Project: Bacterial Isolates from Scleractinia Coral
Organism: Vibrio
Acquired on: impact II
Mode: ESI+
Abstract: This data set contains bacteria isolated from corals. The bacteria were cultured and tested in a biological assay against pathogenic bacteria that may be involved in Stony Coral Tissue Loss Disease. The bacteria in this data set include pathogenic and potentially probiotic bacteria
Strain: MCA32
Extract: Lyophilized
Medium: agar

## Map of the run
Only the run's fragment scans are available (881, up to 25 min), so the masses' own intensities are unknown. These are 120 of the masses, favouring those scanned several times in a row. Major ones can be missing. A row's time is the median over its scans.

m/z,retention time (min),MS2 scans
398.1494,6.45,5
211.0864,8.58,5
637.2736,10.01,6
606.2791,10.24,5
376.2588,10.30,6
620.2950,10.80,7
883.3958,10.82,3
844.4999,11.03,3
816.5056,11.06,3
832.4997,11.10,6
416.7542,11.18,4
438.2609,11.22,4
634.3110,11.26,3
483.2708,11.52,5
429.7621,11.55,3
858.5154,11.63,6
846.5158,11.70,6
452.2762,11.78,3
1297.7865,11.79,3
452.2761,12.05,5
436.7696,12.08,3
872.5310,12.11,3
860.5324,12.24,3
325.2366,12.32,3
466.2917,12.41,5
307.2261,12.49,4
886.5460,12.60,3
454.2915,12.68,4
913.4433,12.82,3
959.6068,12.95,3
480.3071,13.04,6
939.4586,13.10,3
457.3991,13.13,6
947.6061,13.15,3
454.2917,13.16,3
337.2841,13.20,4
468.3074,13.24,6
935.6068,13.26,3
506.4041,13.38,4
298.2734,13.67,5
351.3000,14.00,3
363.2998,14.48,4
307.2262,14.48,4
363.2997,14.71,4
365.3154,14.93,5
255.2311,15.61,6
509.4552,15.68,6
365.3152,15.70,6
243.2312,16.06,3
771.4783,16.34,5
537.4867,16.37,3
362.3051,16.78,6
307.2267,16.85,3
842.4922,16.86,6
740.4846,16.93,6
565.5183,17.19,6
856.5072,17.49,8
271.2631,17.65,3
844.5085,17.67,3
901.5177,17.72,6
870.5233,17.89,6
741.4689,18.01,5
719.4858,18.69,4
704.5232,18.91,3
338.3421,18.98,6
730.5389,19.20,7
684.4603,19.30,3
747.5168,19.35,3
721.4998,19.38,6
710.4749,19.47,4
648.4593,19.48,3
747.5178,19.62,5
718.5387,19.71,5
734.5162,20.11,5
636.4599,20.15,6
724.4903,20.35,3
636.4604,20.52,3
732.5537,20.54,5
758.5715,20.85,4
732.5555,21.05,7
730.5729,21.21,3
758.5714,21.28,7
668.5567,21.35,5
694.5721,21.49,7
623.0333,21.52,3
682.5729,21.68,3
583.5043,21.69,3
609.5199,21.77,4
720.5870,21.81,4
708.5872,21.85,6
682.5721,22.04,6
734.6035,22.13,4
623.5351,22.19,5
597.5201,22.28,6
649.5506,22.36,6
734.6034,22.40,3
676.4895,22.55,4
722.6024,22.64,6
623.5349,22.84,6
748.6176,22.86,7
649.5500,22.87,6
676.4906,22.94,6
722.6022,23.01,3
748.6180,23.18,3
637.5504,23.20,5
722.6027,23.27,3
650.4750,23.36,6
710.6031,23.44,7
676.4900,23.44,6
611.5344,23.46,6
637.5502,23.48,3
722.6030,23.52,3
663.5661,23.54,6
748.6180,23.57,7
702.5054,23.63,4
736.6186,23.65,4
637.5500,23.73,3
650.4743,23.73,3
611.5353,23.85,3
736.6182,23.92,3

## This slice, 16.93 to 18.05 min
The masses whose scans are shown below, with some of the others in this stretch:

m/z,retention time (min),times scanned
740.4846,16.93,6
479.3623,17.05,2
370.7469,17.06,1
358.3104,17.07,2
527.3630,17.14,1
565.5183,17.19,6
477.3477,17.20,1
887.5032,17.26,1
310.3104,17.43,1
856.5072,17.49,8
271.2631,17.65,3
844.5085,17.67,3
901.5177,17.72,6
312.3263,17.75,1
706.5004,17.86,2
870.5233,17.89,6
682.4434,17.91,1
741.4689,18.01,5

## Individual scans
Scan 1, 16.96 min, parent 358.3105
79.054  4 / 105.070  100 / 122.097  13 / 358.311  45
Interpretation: Likely formula C24H39NO ([M+H]+, ion C24H40NO+).
Peak formulas, by exact mass:
- m/z 105.070 C8H9+
- m/z 122.097 C8H12N+
- m/z 358.311 C24H40NO+ (precursor)

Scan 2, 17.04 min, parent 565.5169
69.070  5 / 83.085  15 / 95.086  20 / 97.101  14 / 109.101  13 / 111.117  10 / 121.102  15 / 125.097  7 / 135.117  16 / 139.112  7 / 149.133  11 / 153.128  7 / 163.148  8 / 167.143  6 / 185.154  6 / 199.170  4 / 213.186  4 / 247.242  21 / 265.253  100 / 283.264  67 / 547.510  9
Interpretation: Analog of DG 36:2; mass difference -56.0262, -C3H4O. (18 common, 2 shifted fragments) Ion C36H69O4+, neutral C36H68O4. Treat the relationship as a lead only.
Peak formulas, by exact mass:
- m/z 69.070 C5H9+
- m/z 83.085 C6H11+
- m/z 95.086 C7H11+
- m/z 97.101 C7H13+
- m/z 109.101 C8H13+
- m/z 111.117 C8H15+
- m/z 121.102 C9H13+
- m/z 125.097 C8H13O+
- m/z 135.117 C10H15+
- m/z 139.112 C9H15O+
- m/z 149.133 C11H17+
- m/z 153.128 C10H17O+
- m/z 163.148 C12H19+
- m/z 167.143 C11H19O+
- m/z 199.170 C12H23O2+
- m/z 213.186 C13H25O2+
- m/z 247.242 C18H31+
- m/z 265.253 C18H33O+
- m/z 283.264 C18H35O2+
- m/z 547.510 C36H67O3+ loss of H2O

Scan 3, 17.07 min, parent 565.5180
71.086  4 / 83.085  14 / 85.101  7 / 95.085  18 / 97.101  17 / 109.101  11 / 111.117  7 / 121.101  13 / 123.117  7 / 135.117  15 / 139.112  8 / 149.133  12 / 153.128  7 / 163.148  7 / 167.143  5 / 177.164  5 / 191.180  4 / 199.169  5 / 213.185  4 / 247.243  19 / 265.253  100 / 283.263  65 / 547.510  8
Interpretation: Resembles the [M+H]+ spectrum of DG 36:2 (m/z 621.5453); the precursor differs by -C3H4O. (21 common, 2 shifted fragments) Formula C36H68O4, [M+H]+. The link is tentative.
Peak formulas, by exact mass:
- m/z 71.086 C5H11+
- m/z 83.085 C6H11+
- m/z 85.101 C6H13+
- m/z 95.085 C7H11+
- m/z 97.101 C7H13+
- m/z 109.101 C8H13+
- m/z 111.117 C8H15+
- m/z 121.101 C9H13+
- m/z 123.117 C9H15+
- m/z 135.117 C10H15+
- m/z 139.112 C9H15O+
- m/z 149.133 C11H17+
- m/z 153.128 C10H17O+
- m/z 163.148 C12H19+
- m/z 167.143 C11H19O+
- m/z 177.164 C13H21+
- m/z 191.180 C14H23+
- m/z 199.169 C12H23O2+
- m/z 213.185 C13H25O2+
- m/z 247.243 C18H31+
- m/z 265.253 C18H33O+
- m/z 283.263 C18H35O2+
- m/z 547.510 C36H67O3+ loss of H2O

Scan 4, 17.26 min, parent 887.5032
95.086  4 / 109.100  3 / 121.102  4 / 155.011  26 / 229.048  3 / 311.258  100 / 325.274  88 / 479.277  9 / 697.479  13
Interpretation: Best ion formula, uncertain: C42H81O15P2+.
Candidates for C42H80O15P2 [M+H]+, with the chance of each:
- CCCCCCC=CCCCCCCCC(=O)OCC(O)COP(=O)(O)OCC(O)COP(=O)(O)OCC(O)COC(=O)CCCCCCCC=CCCCCCCC (in silico): 0.11
- none of these: 0.89
Peak formulas, by exact mass:
- m/z 155.011 C3H8O5P+
- m/z 311.258 C19H35O3+
- m/z 325.274 C20H37O3+
- m/z 697.479 C39H70O8P+

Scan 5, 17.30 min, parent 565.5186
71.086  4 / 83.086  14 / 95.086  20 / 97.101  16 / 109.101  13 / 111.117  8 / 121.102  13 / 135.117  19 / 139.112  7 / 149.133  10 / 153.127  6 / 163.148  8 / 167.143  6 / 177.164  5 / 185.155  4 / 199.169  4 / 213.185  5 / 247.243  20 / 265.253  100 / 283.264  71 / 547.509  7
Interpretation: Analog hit: DG 36:2 | [M+H]+ | delta -56.0262 | -C3H4O. 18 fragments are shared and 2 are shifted. So [M+H]+ of C36H68O4. The formula is firmer than the structure.
Peak formulas, by exact mass:
- m/z 71.086 C5H11+
- m/z 83.086 C6H11+
- m/z 95.086 C7H11+
- m/z 97.101 C7H13+
- m/z 109.101 C8H13+
- m/z 111.117 C8H15+
- m/z 135.117 C10H15+
- m/z 139.112 C9H15O+
- m/z 149.133 C11H17+
- m/z 153.127 C10H17O+
- m/z 163.148 C12H19+
- m/z 167.143 C11H19O+
- m/z 177.164 C13H21+
- m/z 199.169 C12H23O2+
- m/z 213.185 C13H25O2+
- m/z 247.243 C18H31+
- m/z 265.253 C18H33O+
- m/z 283.264 C18H35O2+
- m/z 547.509 C36H67O3+ loss of H2O

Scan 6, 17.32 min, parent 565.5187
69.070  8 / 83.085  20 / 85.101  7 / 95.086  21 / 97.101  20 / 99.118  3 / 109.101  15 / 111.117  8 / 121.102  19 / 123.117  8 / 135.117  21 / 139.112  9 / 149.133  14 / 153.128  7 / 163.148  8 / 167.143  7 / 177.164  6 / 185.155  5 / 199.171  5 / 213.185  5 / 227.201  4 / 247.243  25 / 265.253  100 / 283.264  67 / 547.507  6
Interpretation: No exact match. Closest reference: DG 36:2 ([M+H]+ 621.5453), shifted by -56.0262 (-C3H4O). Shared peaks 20, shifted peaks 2. That gives C36H68O4 ([M+H]+). The formula is firmer than the structure.
Peak formulas, by exact mass:
- m/z 69.070 C5H9+
- m/z 83.085 C6H11+
- m/z 85.101 C6H13+
- m/z 95.086 C7H11+
- m/z 97.101 C7H13+
- m/z 109.101 C8H13+
- m/z 111.117 C8H15+
- m/z 121.102 C9H13+
- m/z 123.117 C9H15+
- m/z 135.117 C10H15+
- m/z 139.112 C9H15O+
- m/z 149.133 C11H17+
- m/z 153.128 C10H17O+
- m/z 163.148 C12H19+
- m/z 167.143 C11H19O+
- m/z 177.164 C13H21+
- m/z 213.185 C13H25O2+
- m/z 247.243 C18H31+
- m/z 265.253 C18H33O+
- m/z 283.264 C18H35O2+
- m/z 547.507 C36H67O3+ loss of H2O

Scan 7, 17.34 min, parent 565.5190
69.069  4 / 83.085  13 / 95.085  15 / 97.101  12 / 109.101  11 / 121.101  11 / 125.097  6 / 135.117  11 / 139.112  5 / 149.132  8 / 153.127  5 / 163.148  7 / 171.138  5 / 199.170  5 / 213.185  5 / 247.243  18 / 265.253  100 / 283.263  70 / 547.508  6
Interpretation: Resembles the [M+H]+ spectrum of DG 36:2 (m/z 621.5453); the precursor differs by -C3H4O. (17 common, 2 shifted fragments) That gives C36H68O4 ([M+H]+). The link is tentative.
Peak formulas, by exact mass:
- m/z 69.069 C5H9+
- m/z 83.085 C6H11+
- m/z 95.085 C7H11+
- m/z 97.101 C7H13+
- m/z 109.101 C8H13+
- m/z 121.101 C9H13+
- m/z 125.097 C8H13O+
- m/z 135.117 C10H15+
- m/z 139.112 C9H15O+
- m/z 149.132 C11H17+
- m/z 153.127 C10H17O+
- m/z 163.148 C12H19+
- m/z 171.138 C10H19O2+
- m/z 213.185 C13H25O2+
- m/z 247.243 C18H31+
- m/z 265.253 C18H33O+
- m/z 283.263 C18H35O2+
- m/z 547.508 C36H67O3+ loss of H2O

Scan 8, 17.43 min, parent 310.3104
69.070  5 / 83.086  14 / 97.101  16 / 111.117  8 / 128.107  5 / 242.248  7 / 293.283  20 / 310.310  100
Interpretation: Likely formula C20H39NO ([M+H]+, ion C20H40NO+).
Peak formulas, by exact mass:
- m/z 69.070 C5H9+
- m/z 83.086 C6H11+
- m/z 97.101 C7H13+
- m/z 111.117 C8H15+ loss of C12H25NO
- m/z 128.107 C7H14NO+ loss of C13H26
- m/z 242.248 C15H32NO+ loss of C5H8
- m/z 293.283 C20H37O+ loss of NH3
- m/z 310.310 C20H40NO+ (precursor)

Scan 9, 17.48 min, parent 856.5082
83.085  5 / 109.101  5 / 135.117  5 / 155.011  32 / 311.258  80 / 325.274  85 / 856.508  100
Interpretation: Small ions: 135.117 C10H15+, 109.101 C8H13+, 83.085 C6H11+.

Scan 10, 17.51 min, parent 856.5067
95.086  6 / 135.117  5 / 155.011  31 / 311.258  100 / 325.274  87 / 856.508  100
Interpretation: Small ions: 135.117 C10H15+, 95.086 C7H11+.

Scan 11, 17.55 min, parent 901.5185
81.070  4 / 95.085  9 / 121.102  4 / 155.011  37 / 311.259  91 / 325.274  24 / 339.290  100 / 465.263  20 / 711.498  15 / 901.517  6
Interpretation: Likely formula C43H82O15P2 ([M+H]+, ion C43H83O15P2+).
Candidates for C43H82O15P2 [M+H]+, with the chance of each:
- CCCCCCC=CCCCCCCCC(=O)OCC(O)COP(=O)(O)OCC(O)COP(=O)(O)OCC(O)COC(=O)CCCCCCCC=CCCCCCCCC: 0.27
- none of these: 0.73
Peak formulas, by exact mass:
- m/z 81.070 C6H9+
- m/z 95.085 C7H11+
- m/z 121.102 C9H13+
- m/z 155.011 C3H8O5P+
- m/z 311.259 C19H35O3+
- m/z 325.274 C20H37O3+
- m/z 339.290 C21H39O3+
- m/z 711.498 C40H72O8P+
- m/z 901.517 C43H83O15P2+ (precursor)

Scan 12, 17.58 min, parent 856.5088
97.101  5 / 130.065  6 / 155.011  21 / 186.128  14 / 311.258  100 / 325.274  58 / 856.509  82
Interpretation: Small ions: 130.065 C9H8N+, 97.101 C7H13+.

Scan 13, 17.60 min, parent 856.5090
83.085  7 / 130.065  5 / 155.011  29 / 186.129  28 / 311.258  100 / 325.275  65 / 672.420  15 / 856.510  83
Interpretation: Small ions: 130.065 C9H8N+, 83.085 C6H11+.

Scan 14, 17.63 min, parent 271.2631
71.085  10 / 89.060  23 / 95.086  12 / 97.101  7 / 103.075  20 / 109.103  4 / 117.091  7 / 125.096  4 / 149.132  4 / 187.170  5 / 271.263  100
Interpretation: Likely formula C17H34O2 ([M+H]+, ion C17H35O2+).
Candidates for C17H34O2 [M+H]+, with the chance of each:
- FA 17:0, CCCCCCCCCCCCCCCCC(=O)O: 0.21
- Ethyl pentadecanoate, CCCCCCCCCCCCCCC(=O)OCC: 0.08
- none of these: 0.71
Peak formulas, by exact mass:
- m/z 71.085 C5H11+
- m/z 95.086 C7H11+
- m/z 97.101 C7H13+ loss of C10H22O2
- m/z 103.075 C5H11O2+ loss of C12H24
- m/z 117.091 C6H13O2+ loss of C11H22
- m/z 125.096 C8H13O+
- m/z 149.132 C11H17+
- m/z 187.170 C11H23O2+ loss of C6H12
- m/z 271.263 C17H35O2+ (precursor)

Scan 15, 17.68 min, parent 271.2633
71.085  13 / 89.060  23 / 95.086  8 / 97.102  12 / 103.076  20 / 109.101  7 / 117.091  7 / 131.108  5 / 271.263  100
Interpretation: Likely formula C17H34O2 ([M+H]+, ion C17H35O2+). Class: Fatty Acyls.
Candidates for C17H34O2 [M+H]+, with the chance of each:
- FA 17:0, CCCCCCCCCCCCCCCCC(=O)O: 0.21
- Ethyl pentadecanoate, CCCCCCCCCCCCCCC(=O)OCC: 0.08
- none of these: 0.71
Peak formulas, by exact mass:
- m/z 71.085 C5H11+
- m/z 95.086 C7H11+
- m/z 97.102 C7H13+ loss of C10H22O2
- m/z 103.076 C5H11O2+ loss of C12H24
- m/z 109.101 C8H13+
- m/z 117.091 C6H13O2+ loss of C11H22
- m/z 271.263 C17H35O2+ (precursor)

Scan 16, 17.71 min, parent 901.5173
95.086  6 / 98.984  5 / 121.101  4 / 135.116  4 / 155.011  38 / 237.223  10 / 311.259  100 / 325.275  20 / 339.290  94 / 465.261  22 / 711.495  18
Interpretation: Likely formula C43H82O15P2 ([M+H]+, ion C43H83O15P2+).
Candidates for C43H82O15P2 [M+H]+, with the chance of each:
- CCCCCCC=CCCCCCCCC(=O)OCC(O)COP(=O)(O)OCC(O)COP(=O)(O)OCC(O)COC(=O)CCCCCCCC=CCCCCCCCC: 0.27
- none of these: 0.73
Peak formulas, by exact mass:
- m/z 95.086 C7H11+
- m/z 98.984 H4O4P+
- m/z 155.011 C3H8O5P+
- m/z 311.259 C19H35O3+
- m/z 325.275 C20H37O3+
- m/z 339.290 C21H39O3+
- m/z 711.495 C40H72O8P+

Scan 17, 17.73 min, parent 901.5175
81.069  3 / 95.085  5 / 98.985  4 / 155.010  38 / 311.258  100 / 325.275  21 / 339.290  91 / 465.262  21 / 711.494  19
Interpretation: Likely formula C43H82O15P2 ([M+H]+, ion C43H83O15P2+).
Candidates for C43H82O15P2 [M+H]+, with the chance of each:
- CCCCCCC=CCCCCCCCC(=O)OCC(O)COP(=O)(O)OCC(O)COP(=O)(O)OCC(O)COC(=O)CCCCCCCC=CCCCCCCCC: 0.27
- none of these: 0.73
Peak formulas, by exact mass:
- m/z 95.085 C7H11+
- m/z 155.010 C3H8O5P+
- m/z 311.258 C19H35O3+
- m/z 325.275 C20H37O3+
- m/z 339.290 C21H39O3+
- m/z 711.494 C40H72O8P+

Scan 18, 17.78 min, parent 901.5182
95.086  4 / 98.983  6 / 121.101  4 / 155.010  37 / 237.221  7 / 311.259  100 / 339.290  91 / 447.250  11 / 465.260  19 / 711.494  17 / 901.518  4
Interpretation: Likely formula C43H82O15P2 ([M+H]+, ion C43H83O15P2+). Class: Glycerophospholipids.
Candidates for C43H82O15P2 [M+H]+, with the chance of each:
- CCCCCCC=CCCCCCCCC(=O)OCC(O)COP(=O)(O)OCC(O)COP(=O)(O)OCC(O)COC(=O)CCCCCCCC=CCCCCCCCC: 0.27
- none of these: 0.73
Peak formulas, by exact mass:
- m/z 95.086 C7H11+
- m/z 98.983 H4O4P+
- m/z 121.101 C9H13+
- m/z 155.010 C3H8O5P+
- m/z 237.221 C16H29O+
- m/z 311.259 C19H35O3+
- m/z 339.290 C21H39O3+
- m/z 711.494 C40H72O8P+
- m/z 901.518 C43H83O15P2+ (precursor)

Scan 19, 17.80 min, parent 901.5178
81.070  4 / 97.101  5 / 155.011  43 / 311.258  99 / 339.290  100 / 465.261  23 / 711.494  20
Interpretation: Likely formula C43H82O15P2 ([M+H]+, ion C43H83O15P2+).
Candidates for C43H82O15P2 [M+H]+, with the chance of each:
- CCCCCCC=CCCCCCCCC(=O)OCC(O)COP(=O)(O)OCC(O)COP(=O)(O)OCC(O)COC(=O)CCCCCCCC=CCCCCCCCC: 0.27
- none of these: 0.73
Peak formulas, by exact mass:
- m/z 81.070 C6H9+
- m/z 97.101 C7H13+
- m/z 155.011 C3H8O5P+
- m/z 311.258 C19H35O3+
- m/z 339.290 C21H39O3+
- m/z 711.494 C40H72O8P+

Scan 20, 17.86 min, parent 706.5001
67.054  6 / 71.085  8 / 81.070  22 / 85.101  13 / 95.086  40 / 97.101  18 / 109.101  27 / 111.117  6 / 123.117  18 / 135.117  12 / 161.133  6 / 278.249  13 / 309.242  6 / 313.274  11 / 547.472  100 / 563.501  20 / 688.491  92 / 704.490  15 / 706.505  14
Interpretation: Mass differences fit H2O to 688.491. Formula candidates: C37H73NO9P+ 0.64; C44H68NO6+ 0.30. The first would be C37H72NO9P as [M+H]+. Assuming C37H73NO9P+: fragment formulas: 688.491 C37H71NO8P+, 563.501 C36H67O4+, 547.472 C35H63O4+, 313.274 C19H37O3+, 309.242 C19H33O3+, 278.249 C18H32NO+, 161.133 C12H17+, 135.117 C10H15+, 123.117 C9H15+, 111.117 C8H15+, 109.101 C8H13+, 97.101 C7H13+, 95.086 C7H11+, 85.101 C6H13+, 81.070 C6H9+, 71.085 C5H11+, 67.054 C5H7+.

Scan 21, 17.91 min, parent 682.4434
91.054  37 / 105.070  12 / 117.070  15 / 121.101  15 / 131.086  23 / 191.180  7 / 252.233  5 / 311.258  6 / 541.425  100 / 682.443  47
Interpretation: phosphatidylethanolamine; PE 32:5; C37H64NO8P; [M+H]+.
Peak formulas, by exact mass:
- m/z 91.054 C7H7+
- m/z 105.070 C8H9+
- m/z 117.070 C9H9+
- m/z 121.101 C9H13+
- m/z 131.086 C10H11+
- m/z 191.180 C14H23+
- m/z 252.233 C16H30NO+
- m/z 311.258 C19H35O3+
- m/z 541.425 C35H57O4+ loss of C2H8NO4P
- m/z 682.443 C37H65NO8P+ (precursor)

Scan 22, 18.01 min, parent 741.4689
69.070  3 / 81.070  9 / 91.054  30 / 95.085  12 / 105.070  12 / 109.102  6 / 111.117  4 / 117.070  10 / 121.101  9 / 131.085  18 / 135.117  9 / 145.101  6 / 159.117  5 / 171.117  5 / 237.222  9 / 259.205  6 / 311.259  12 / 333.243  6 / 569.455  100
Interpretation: Likely formula C40H69O10P ([M+H]+, ion C40H70O10P+).
Peak formulas, by exact mass:
- m/z 81.070 C6H9+
- m/z 91.054 C7H7+
- m/z 95.085 C7H11+
- m/z 105.070 C8H9+
- m/z 109.102 C8H13+
- m/z 117.070 C9H9+
- m/z 121.101 C9H13+
- m/z 131.085 C10H11+
- m/z 135.117 C10H15+
- m/z 145.101 C11H13+
- m/z 159.117 C12H15+
- m/z 171.117 C13H15+
- m/z 237.222 C16H29O+
- m/z 259.205 C18H27O+
- m/z 311.259 C19H35O3+
- m/z 333.243 C21H33O3+

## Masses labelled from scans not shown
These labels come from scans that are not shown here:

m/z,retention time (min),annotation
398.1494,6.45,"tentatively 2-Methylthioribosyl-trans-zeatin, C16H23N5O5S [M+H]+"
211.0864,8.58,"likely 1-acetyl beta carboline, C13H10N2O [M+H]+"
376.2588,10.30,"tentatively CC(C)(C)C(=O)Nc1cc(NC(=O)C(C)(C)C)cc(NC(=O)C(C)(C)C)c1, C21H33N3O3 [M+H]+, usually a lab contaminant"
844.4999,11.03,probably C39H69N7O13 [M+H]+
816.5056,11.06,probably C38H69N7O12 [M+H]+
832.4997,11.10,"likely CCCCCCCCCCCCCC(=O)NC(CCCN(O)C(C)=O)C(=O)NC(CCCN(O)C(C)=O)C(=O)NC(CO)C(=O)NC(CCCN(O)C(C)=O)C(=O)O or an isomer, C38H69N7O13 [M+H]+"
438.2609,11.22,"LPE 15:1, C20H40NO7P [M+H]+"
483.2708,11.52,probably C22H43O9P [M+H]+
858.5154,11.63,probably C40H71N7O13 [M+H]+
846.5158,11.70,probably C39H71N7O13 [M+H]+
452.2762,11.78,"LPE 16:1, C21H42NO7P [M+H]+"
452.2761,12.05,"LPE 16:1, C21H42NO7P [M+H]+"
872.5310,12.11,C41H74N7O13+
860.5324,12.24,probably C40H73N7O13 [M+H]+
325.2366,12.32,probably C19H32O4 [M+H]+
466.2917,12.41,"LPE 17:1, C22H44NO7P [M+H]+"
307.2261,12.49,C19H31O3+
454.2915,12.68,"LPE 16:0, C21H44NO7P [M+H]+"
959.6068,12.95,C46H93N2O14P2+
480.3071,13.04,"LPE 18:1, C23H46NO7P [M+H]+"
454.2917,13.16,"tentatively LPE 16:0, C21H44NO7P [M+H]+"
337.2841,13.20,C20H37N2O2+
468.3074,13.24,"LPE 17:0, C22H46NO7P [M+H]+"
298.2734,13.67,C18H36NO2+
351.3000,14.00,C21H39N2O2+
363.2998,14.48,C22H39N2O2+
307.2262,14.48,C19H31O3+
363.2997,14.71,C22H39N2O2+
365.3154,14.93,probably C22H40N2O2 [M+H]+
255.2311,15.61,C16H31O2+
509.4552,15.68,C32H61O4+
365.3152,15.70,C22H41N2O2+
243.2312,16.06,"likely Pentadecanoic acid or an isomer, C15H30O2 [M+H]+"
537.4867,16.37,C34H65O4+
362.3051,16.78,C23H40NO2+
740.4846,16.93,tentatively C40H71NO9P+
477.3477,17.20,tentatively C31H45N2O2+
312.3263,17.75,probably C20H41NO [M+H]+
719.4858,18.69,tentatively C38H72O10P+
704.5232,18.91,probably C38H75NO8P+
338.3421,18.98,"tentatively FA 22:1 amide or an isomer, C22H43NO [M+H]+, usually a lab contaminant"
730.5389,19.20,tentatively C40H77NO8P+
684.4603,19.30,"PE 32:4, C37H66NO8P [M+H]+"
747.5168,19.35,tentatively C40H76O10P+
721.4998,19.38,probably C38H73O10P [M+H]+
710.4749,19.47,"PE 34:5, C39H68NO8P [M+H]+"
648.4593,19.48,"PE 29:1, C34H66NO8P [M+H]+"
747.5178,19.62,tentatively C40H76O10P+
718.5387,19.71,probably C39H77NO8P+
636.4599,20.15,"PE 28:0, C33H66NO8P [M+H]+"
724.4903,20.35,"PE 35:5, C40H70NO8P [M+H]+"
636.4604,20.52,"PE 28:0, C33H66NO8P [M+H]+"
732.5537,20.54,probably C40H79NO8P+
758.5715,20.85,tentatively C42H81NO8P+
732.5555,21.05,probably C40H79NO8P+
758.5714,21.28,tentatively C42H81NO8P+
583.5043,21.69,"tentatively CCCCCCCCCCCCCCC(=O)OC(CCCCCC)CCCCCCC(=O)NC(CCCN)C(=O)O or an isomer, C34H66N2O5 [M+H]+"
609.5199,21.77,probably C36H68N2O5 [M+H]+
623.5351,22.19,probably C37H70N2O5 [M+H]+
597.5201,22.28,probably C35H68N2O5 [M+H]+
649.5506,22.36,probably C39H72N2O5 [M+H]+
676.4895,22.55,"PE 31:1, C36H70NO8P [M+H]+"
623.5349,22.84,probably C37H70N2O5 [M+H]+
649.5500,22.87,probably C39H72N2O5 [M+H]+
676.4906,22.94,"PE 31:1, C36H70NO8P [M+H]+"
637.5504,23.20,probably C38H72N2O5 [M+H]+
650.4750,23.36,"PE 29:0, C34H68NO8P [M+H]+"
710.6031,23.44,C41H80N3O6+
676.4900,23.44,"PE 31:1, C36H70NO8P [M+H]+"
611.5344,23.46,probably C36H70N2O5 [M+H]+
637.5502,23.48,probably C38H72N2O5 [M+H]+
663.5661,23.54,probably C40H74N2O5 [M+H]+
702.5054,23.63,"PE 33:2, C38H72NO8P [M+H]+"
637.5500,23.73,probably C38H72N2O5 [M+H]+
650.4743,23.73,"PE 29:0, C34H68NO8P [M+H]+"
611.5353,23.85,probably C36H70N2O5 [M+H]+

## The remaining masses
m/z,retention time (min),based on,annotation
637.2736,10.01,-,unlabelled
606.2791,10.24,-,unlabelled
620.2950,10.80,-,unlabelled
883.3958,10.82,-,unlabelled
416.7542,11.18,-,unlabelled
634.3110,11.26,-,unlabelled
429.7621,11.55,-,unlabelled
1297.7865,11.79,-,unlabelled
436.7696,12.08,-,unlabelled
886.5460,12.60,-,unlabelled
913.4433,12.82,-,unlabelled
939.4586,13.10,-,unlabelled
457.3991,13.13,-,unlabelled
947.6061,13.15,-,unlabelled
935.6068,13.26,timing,probably [2M+H]+ of the molecule that gives 468.3074 (LPE 17:0)
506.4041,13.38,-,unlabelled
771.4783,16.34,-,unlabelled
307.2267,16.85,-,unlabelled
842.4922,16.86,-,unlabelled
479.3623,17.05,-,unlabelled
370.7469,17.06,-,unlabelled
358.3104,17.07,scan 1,probably C24H39NO [M+H]+
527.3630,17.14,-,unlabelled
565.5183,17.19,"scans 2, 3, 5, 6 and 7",probably C36H68O4 [M+H]+
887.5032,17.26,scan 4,tentatively C42H81O15P2+
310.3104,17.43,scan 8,probably C20H39NO [M+H]+
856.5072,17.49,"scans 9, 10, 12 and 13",unlabelled
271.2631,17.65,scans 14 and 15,probably C17H34O2 [M+H]+
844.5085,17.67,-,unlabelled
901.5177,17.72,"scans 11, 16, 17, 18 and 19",probably C43H82O15P2 [M+H]+
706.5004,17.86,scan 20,unlabelled
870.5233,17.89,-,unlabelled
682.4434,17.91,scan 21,"PE 32:5, C37H64NO8P [M+H]+"
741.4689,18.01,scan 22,probably C40H69O10P [M+H]+
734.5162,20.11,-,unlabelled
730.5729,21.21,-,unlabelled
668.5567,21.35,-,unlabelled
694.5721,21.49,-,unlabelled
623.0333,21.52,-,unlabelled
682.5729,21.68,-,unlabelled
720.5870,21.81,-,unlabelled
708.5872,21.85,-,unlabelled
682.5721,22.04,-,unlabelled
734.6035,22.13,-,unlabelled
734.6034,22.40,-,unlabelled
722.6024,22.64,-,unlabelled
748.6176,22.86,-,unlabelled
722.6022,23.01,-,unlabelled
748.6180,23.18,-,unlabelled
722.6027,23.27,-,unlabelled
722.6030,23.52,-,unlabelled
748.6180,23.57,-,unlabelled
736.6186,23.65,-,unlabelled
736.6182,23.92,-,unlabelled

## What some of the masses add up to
- At 13.24 min, 2 masses probably come from one molecule, LPE 17:0 (C22H46NO7P): 468.3074 [M+H]+ and 935.6068 [2M+H]+.